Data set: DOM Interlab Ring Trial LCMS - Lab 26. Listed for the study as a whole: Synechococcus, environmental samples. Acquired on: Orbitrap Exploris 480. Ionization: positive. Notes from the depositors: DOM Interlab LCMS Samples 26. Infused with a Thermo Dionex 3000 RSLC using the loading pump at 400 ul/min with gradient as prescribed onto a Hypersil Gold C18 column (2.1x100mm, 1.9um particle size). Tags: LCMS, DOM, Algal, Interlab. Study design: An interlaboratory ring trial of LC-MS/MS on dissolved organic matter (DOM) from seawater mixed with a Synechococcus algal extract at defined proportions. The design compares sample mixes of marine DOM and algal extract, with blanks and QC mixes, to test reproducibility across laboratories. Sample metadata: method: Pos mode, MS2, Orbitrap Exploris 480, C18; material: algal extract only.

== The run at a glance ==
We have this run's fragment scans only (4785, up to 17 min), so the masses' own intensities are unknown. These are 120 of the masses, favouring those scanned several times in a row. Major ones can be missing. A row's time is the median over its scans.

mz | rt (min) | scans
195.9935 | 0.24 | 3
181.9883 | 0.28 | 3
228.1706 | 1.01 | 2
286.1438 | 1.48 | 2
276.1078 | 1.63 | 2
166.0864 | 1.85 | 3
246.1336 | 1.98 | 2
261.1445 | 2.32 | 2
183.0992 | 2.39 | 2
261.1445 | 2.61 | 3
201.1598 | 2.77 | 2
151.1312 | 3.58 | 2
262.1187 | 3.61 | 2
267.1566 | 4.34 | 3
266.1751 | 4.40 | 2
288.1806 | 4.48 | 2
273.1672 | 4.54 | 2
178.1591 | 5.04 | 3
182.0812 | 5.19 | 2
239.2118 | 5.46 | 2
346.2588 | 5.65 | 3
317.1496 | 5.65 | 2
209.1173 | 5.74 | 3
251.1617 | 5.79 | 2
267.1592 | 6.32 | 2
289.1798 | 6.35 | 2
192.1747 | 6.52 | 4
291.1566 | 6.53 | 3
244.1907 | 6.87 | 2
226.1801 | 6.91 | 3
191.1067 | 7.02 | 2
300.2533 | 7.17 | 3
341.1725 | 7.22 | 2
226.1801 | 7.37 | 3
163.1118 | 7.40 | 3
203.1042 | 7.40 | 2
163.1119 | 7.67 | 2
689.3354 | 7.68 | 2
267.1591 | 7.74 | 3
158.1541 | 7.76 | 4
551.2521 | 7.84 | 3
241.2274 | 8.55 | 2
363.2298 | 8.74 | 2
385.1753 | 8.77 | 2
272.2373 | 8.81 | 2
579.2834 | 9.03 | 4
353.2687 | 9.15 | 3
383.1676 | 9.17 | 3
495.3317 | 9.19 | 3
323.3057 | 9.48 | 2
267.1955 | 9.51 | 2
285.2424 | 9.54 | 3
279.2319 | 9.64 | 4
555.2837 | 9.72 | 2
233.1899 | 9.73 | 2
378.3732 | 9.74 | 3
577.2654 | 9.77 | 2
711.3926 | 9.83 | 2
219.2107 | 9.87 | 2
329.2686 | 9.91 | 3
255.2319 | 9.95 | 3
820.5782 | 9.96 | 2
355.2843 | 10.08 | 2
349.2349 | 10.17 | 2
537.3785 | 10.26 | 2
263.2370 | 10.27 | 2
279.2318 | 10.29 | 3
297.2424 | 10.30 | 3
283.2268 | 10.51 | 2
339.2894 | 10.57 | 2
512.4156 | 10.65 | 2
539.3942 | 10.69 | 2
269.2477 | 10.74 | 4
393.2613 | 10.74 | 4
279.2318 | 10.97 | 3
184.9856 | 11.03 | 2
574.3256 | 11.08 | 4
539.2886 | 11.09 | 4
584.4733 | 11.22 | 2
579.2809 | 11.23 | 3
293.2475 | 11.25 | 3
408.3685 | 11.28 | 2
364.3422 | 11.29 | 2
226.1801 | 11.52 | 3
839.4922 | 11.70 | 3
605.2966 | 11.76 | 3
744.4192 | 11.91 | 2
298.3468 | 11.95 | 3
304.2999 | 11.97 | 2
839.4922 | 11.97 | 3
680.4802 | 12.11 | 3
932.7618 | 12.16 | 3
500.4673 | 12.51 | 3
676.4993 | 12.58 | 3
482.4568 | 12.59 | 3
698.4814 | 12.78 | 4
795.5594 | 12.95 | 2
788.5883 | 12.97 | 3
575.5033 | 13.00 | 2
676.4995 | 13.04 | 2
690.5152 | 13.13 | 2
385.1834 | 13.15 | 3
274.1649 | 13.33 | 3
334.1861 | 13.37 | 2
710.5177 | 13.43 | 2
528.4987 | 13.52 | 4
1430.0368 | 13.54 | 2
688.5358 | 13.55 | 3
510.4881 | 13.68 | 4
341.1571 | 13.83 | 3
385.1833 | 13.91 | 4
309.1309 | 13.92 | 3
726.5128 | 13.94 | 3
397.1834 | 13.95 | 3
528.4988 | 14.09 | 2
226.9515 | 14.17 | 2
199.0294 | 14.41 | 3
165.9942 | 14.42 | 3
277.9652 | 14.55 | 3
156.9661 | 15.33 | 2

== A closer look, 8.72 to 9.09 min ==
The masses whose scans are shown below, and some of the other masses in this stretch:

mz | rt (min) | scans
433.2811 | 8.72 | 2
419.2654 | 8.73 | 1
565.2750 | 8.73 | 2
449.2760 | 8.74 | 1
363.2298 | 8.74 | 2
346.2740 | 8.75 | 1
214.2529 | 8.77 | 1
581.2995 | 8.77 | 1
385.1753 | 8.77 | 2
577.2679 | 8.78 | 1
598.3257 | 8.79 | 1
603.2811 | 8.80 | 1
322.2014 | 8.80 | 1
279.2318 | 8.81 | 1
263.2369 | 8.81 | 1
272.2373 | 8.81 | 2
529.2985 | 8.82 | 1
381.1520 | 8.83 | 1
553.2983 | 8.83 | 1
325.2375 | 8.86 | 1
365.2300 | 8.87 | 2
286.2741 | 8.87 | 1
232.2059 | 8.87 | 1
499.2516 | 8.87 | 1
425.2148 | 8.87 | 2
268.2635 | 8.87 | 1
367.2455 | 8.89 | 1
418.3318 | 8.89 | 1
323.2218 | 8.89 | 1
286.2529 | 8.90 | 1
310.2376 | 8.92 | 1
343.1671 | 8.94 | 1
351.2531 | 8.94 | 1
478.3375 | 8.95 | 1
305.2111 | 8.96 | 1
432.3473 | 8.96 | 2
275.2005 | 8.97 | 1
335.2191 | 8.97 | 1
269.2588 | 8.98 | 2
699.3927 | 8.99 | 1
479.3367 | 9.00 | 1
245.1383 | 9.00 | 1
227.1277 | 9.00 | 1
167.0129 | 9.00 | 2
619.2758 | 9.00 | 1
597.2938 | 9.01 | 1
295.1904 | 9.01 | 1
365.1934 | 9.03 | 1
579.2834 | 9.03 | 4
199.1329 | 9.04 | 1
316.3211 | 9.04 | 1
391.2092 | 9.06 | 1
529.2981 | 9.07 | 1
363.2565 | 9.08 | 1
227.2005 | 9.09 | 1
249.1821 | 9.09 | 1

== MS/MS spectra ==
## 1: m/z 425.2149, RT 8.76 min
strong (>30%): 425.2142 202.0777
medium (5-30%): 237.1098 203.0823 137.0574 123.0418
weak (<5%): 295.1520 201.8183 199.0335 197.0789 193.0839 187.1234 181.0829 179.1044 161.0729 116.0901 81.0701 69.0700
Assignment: Ion formula probably C20H34NaO8+. The call may need more than this one scan. Confidence 0.65.
Fragment ions:
- 123.0418 = C5H8NaO2+
- 137.0574 = C6H10NaO2+
- 193.0839 = C9H14NaO3+
- 197.0789 = C8H14NaO4+
- 237.1098 = C11H18NaO4+
- 295.1520 = C14H24NaO5+
- 425.2142 = precursor

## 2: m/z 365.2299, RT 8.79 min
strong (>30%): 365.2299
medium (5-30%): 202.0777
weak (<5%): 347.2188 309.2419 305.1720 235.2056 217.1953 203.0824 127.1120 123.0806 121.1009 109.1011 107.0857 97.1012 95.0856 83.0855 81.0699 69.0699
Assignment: Ion formula probably C19H34NaO5+.

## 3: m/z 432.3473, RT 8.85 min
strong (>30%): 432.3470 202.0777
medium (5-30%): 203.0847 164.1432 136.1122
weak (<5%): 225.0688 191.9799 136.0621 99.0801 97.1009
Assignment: By mass alone: 164.1432 C11H18N+, 136.1122 C9H14N+. No confident formula. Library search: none.

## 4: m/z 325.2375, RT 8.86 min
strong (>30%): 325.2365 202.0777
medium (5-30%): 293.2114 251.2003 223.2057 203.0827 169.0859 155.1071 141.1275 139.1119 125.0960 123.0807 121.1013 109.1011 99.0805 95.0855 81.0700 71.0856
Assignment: Composition C19H33O4+; not identified further. A better scan would help confirm this.

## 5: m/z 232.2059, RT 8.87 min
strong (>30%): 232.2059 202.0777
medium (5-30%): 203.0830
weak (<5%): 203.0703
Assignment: Ion formula probably C16H26N+. Another ion of the same compound would help confirm this. Much of the strong signal is not assigned to this ion.

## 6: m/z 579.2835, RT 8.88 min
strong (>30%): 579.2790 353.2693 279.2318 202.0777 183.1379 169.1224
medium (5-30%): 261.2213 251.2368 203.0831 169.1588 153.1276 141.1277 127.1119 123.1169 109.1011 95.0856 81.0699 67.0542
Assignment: Formula candidates: C27H47O11S+, score 0.87. If right, neutral C27H46O11S, [M+H]+. If C27H47O11S+: assigned product ions: 353.2693 C21H37O4+, 279.2318 C18H31O2+, 261.2213 C18H29O+, 251.2368 C17H31O+, 183.1379 C11H19O2+, 169.1588 C11H21O+, 169.1224 C10H17O2+, 153.1276 C10H17O+, 141.1277 C9H17O+, 127.1119 C8H15O+, 123.1169 C9H15+, 109.1011 C8H13+, 95.0856 C7H11+, 81.0699 C6H9+, 67.0542 C5H7+. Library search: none.

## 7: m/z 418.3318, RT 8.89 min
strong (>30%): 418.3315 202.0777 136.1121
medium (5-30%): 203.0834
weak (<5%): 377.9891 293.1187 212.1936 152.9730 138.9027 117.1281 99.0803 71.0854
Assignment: Formula candidates: C26H44NO3+, score 0.68. If right, neutral C26H43NO3, [M+H]+. If C26H44NO3+: fragments: 136.1121 C9H14N+, 99.0803 C6H11O+, 71.0854 C5H11+. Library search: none.

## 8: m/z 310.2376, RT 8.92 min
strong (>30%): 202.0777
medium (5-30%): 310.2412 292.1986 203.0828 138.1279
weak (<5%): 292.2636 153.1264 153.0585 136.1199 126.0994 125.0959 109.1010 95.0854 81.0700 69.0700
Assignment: Ion formula probably C18H32NO3+. The call may need more than this one scan. Much of the strong signal is not assigned to this ion.

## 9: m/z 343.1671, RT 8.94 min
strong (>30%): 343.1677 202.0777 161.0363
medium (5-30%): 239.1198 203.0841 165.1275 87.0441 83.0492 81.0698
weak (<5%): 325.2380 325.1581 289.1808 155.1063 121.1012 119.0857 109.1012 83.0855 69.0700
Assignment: Composition C19H28KO3+; not identified further. Another ion of the same compound would help confirm this.

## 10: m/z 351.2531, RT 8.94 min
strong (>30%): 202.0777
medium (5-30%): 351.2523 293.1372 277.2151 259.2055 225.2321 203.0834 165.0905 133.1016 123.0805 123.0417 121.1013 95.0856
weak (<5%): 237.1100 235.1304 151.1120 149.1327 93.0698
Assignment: Ion formula probably C21H35O4+.

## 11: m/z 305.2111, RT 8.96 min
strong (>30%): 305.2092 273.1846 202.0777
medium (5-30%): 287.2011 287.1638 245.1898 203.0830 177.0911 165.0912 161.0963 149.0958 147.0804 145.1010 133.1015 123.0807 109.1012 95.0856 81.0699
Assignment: Composition C19H29O3+; not identified further.

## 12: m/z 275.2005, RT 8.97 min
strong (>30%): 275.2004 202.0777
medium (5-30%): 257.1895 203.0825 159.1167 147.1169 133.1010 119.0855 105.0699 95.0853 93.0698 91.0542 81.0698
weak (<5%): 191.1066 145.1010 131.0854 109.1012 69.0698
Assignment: Ion C18H27O2+, likely [M+H]+ of C18H26O2; structure open.

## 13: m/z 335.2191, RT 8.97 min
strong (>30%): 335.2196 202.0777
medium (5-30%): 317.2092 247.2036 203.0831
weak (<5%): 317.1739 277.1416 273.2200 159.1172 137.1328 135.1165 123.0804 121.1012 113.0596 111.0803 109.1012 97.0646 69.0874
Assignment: Ion formula probably C18H32NaO4+. Another ion of the same compound would help confirm this.

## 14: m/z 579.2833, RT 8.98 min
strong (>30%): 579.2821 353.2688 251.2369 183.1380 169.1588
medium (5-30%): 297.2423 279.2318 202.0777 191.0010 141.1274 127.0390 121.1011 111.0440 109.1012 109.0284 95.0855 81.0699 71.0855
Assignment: Formula candidates: C27H47O11S+, score 0.79. If right, neutral C27H46O11S, [M+H]+. If C27H47O11S+: assigned product ions: 353.2688 C21H37O4+, 297.2423 C18H33O3+, 279.2318 C18H31O2+, 251.2369 C17H31O+, 191.0010 C6H7O5S+, 183.1380 C11H19O2+, 169.1588 C11H21O+, 141.1274 C9H17O+, 127.0390 C6H7O3+, 121.1011 C9H13+, 111.0440 C6H7O2+, 109.1012 C8H13+, 109.0284 C6H5O2+, 95.0855 C7H11+, 81.0699 C6H9+, 71.0855 C5H11+. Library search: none.

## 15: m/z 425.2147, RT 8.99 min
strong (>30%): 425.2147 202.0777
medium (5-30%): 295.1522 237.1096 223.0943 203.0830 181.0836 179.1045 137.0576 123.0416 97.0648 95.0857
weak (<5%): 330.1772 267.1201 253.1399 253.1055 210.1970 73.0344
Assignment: Ion formula probably C20H34NaO8+. The call may need more than this one scan. Confidence 0.66.
Fragment ions:
- 95.0857 = C7H11+
- 97.0648 = C6H9O+
- 123.0416 = C5H8NaO2+
- 137.0576 = C6H10NaO2+
- 179.1045 = C9H16NaO2+
- 181.0836 = C8H14NaO3+
- 223.0943 = C10H16NaO4+
- 237.1096 = C11H18NaO4+
- 267.1201 = C12H20NaO5+
- 295.1522 = C14H24NaO5+
- 425.2147 = precursor

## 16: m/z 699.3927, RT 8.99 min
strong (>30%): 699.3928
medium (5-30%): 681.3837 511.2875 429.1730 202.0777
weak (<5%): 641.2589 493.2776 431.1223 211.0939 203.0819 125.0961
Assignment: Formula candidates: C34H60NaO13+, score 0.55. If right, neutral C34H60O13, [M+Na]+. If C34H60NaO13+: assigned product ions: 681.3837 C34H58NaO12+, 511.2875 C25H44NaO9+, 493.2776 C25H42NaO8+, 429.1730 C18H30NaO10+, 211.0939 C9H16NaO4+, 125.0961 C8H13O+. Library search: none.

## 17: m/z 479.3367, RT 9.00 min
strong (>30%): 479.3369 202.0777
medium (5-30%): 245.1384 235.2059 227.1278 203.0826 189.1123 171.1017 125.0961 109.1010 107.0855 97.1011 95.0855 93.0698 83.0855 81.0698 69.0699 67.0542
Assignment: Composition C28H47O6+; not identified further. Confidence 0.96.
Fragment ions:
- 67.0542 = C5H7+
- 69.0699 = C5H9+
- 81.0698 = C6H9+
- 83.0855 = C6H11+
- 93.0698 = C7H9+
- 95.0855 = C7H11+
- 97.1011 = C7H13+
- 107.0855 = C8H11+
- 109.1010 = C8H13+
- 125.0961 = C8H13O+
- 171.1017 = C9H15O3+
- 189.1123 = C9H17O4+
- 227.1278 = C12H19O4+
- 235.2059 = C16H27O+
- 245.1384 = C12H21O5+
- 479.3369 = precursor

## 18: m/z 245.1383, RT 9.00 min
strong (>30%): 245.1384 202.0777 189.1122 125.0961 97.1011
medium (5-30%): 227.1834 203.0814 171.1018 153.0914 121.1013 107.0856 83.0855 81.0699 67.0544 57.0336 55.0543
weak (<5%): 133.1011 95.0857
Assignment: Composition C12H21O5+; not identified further. Another ion of the same compound would help confirm this. Confidence 0.97.
Fragment ions:
- 55.0543 = C4H7+
- 57.0336 = C3H5O+
- 67.0544 = C5H7+
- 81.0699 = C6H9+
- 83.0855 = C6H11+
- 95.0857 = C7H11+
- 97.1011 = C7H13+
- 107.0856 = C8H11+
- 121.1013 = C9H13+
- 125.0961 = C8H13O+
- 133.1011 = C10H13+
- 153.0914 = C9H13O2+ (C3H8O3 lost)
- 171.1018 = C9H15O3+ (C3H6O2 lost)
- 189.1122 = C9H17O4+ (C3H4O lost)
- 245.1384 = precursor

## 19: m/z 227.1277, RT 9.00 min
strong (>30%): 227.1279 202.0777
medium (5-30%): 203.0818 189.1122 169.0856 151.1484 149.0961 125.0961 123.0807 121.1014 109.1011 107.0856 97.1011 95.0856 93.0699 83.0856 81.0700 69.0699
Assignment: Ion C12H19O4+, likely [M+H]+ of C12H18O4; structure open. Confidence 0.82.
Fragment ions:
- 69.0699 = C5H9+
- 81.0700 = C6H9+
- 83.0856 = C6H11+
- 93.0699 = C7H9+
- 95.0856 = C7H11+
- 97.1011 = C7H13+
- 107.0856 = C8H11+
- 109.1011 = C8H13+
- 121.1014 = C9H13+
- 123.0807 = C8H11O+
- 125.0961 = C8H13O+
- 149.0961 = C10H13O+ (C2H6O3 lost)
- 169.0856 = C9H13O3+ (C3H6O lost)
- 189.1122 = C9H17O4+ (C3H2 lost)
- 227.1279 = precursor
Ranked candidates for C12H18O4 [M+H]+:
- C#CCOC(=O)CCCCCCCC(=O)O (in silico) 10%
- not listed 90%

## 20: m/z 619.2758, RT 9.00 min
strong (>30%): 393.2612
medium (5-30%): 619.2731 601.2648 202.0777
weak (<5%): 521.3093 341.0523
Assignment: Level 4: C27H48O12S | [M+Na]+.
Fragment ions:
- 393.2612 = C21H38NaO5+
- 521.3093 = C27H46NaO8+ (H2O4S lost)
- 601.2648 = C27H46NaO11S+ (H2O lost)
- 619.2731 = precursor

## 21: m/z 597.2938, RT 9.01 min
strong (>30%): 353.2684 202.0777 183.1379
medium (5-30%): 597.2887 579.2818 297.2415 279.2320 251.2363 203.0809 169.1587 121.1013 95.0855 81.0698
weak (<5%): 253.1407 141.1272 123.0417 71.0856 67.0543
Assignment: Elutes with scan 20, and the two masses fit one molecule, C27H48O12S, as [M+Na]+ there and [M+H]+ here. Going by this scan only: Formula candidates: C34H42N2NaO6+, score 0.73. If right, neutral C34H42N2O6, [M+Na]+. If C34H42N2NaO6+: peaks explained: 579.2818 C34H40N2NaO5+, 297.2415 C18H33O3+, 279.2320 C18H31O2+, 253.1407 C12H22NaO4+, 251.2363 C17H31O+, 183.1379 C11H19O2+, 169.1587 C11H21O+, 141.1272 C9H17O+, 123.0417 C5H8NaO2+, 121.1013 C9H13+, 95.0855 C7H11+, 81.0698 C6H9+, 71.0856 C5H11+, 67.0543 C5H7+. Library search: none.

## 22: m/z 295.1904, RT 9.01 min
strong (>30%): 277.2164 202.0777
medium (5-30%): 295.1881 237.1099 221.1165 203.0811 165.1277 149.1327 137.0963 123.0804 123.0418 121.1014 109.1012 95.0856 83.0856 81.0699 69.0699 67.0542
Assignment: Ion formula probably C17H27O4+. The call may need more than this one scan.

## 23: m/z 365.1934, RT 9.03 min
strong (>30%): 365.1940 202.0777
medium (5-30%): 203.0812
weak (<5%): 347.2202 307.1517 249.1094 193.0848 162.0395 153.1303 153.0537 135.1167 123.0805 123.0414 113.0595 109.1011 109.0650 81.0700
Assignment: Ion formula probably C18H30NaO6+. Another ion of the same compound would help confirm this.

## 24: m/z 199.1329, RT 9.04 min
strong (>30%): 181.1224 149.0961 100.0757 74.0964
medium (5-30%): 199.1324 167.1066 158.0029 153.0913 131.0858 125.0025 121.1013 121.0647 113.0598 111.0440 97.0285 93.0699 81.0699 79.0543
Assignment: Ion C11H19O3+, likely [M+H]+ of C11H18O3; structure open. Confidence 0.80.
Fragment ions:
- 79.0543 = C6H7+
- 81.0699 = C6H9+
- 93.0699 = C7H9+
- 97.0285 = C5H5O2+
- 111.0440 = C6H7O2+ (C5H12O lost)
- 113.0598 = C6H9O2+ (C5H10O lost)
- 121.0647 = C8H9O+
- 121.1013 = C9H13+ (C2H6O3 lost)
- 131.0858 = C10H11+
- 149.0961 = C10H13O+
- 153.0913 = C9H13O2+ (C2H6O lost)
- 167.1066 = C10H15O2+ (CH4O lost)
- 181.1224 = C11H17O2+ (H2O lost)
- 199.1324 = precursor

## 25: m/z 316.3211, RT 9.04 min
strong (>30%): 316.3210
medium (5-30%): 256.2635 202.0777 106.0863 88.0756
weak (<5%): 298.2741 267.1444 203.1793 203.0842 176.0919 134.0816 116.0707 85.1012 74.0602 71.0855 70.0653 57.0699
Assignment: Ion C19H42NO2+, likely [M+H]+ of C19H41NO2; structure open. A better scan would help confirm this. Confidence 0.73.
Fragment ions:
- 57.0699 = C4H9+
- 70.0653 = C4H8N+
- 71.0855 = C5H11+
- 74.0602 = C3H8NO+
- 85.1012 = C6H13+
- 88.0756 = C4H10NO+
- 106.0863 = C4H12NO2+
- 256.2635 = C16H34NO+ (C3H8O lost)
- 316.3210 = precursor
Ranked candidates:
- Methyl stearate, CCCCCCCCCCCCCCCCCC(=O)OC as [M+NH4]+ 19%
- 2-[2-hydroxyethyl(pentadecyl)amino]ethanol, CCCCCCCCCCCCCCCN(CCO)CCO as [M+H]+ 18%
- FA 19:0, CCCCCCCCCCCCCCCCCCC(=O)O as [M+NH4]+ 15%
- not listed 48%

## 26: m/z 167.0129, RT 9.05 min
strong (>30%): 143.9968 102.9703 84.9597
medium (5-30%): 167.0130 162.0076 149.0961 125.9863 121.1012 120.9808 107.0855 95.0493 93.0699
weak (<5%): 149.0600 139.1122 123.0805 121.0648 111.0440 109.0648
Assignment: Likely inorganic or metal-containing ion. Confidence 0.80.

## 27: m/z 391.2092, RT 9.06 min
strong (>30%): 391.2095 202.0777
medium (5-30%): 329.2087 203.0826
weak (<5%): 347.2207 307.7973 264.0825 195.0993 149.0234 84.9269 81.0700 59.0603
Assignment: Formula candidates: C20H32NaO6+, score 0.19. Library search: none.

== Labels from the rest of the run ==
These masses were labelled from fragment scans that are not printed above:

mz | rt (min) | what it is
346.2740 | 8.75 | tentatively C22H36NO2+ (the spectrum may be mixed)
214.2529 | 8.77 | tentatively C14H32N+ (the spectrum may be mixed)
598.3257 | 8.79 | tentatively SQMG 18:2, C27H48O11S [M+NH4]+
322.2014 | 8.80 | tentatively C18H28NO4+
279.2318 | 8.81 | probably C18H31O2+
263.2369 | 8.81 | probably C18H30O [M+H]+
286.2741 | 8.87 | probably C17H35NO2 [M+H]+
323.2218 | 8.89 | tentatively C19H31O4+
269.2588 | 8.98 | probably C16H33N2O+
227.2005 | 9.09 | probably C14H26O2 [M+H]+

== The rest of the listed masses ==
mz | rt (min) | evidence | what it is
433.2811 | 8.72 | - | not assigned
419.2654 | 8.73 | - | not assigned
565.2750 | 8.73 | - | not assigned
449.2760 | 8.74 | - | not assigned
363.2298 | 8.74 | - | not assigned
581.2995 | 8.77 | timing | probably [M+H]+ of the molecule that gives 598.3257 (tentatively SQMG 18:2)
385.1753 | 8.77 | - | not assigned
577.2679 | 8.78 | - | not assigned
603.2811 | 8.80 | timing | probably [M+Na]+ of the molecule that gives 598.3257 (tentatively SQMG 18:2)
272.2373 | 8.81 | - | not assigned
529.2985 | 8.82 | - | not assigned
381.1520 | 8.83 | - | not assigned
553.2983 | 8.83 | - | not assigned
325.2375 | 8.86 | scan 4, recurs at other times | probably C19H33O4+ (perhaps background, or a peak's tail)
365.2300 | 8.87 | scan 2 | tentatively C19H34NaO5+
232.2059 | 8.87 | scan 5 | tentatively C16H26N+ (the spectrum may be mixed)
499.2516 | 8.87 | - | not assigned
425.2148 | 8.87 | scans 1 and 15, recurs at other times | tentatively C20H34NaO8+ (perhaps background, or a peak's tail)
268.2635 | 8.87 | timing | probably [M+H-H2O]+ of the molecule that gives 286.2741 (C17H35NO2)
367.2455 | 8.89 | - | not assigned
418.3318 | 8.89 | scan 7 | not assigned
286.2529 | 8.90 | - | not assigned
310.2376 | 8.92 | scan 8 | tentatively C18H32NO3+ (the spectrum may be mixed)
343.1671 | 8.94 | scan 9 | probably C19H28KO3+
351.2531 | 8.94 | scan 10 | tentatively C21H35O4+
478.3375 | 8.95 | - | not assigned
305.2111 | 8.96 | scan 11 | probably C19H29O3+
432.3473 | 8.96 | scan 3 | not assigned
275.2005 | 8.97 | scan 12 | probably C18H26O2 [M+H]+
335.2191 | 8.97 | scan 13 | tentatively C18H32NaO4+
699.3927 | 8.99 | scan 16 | not assigned
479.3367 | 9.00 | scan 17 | C28H47O6+
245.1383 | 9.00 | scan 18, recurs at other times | probably C12H21O5+ (perhaps background, or a peak's tail)
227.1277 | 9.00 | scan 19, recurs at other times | probably C12H18O4 [M+H]+ (perhaps background, or a peak's tail)
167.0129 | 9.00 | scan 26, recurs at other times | probably an inorganic or metal-containing ion (perhaps background, or a peak's tail)
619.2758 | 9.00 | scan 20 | probably C27H48O12S [M+Na]+
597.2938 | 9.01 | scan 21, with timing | probably [M+H]+ of the molecule that gives 619.2758 (C27H48O12S)
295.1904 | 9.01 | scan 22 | tentatively C17H27O4+
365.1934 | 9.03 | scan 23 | tentatively C18H30NaO6+
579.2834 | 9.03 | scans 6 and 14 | not assigned
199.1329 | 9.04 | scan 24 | probably C11H18O3 [M+H]+
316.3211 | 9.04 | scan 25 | probably C19H41NO2 [M+H]+
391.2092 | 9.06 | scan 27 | not assigned
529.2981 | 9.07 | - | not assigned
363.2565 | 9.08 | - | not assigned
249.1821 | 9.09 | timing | probably [M+Na]+ of the molecule that gives 227.2005 (C14H26O2)

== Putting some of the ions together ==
- At 8.79 min, 3 masses probably come from one molecule, tentatively SQMG 18:2 (C27H48O11S): 598.3257 [M+NH4]+, 581.2995 [M+H]+ and 603.2811 [M+Na]+.
- At 8.87 min, 2 masses probably come from one molecule, C17H35NO2: 286.2741 [M+H]+ and 268.2635 [M+H-H2O]+.
- At 9.00 min, 2 masses probably come from one molecule, C27H48O12S: 619.2758 [M+Na]+ and 597.2938 [M+H]+.
- At 9.09 min, 2 masses probably come from one molecule, C14H26O2: 227.2005 [M+H]+ and 249.1821 [M+Na]+.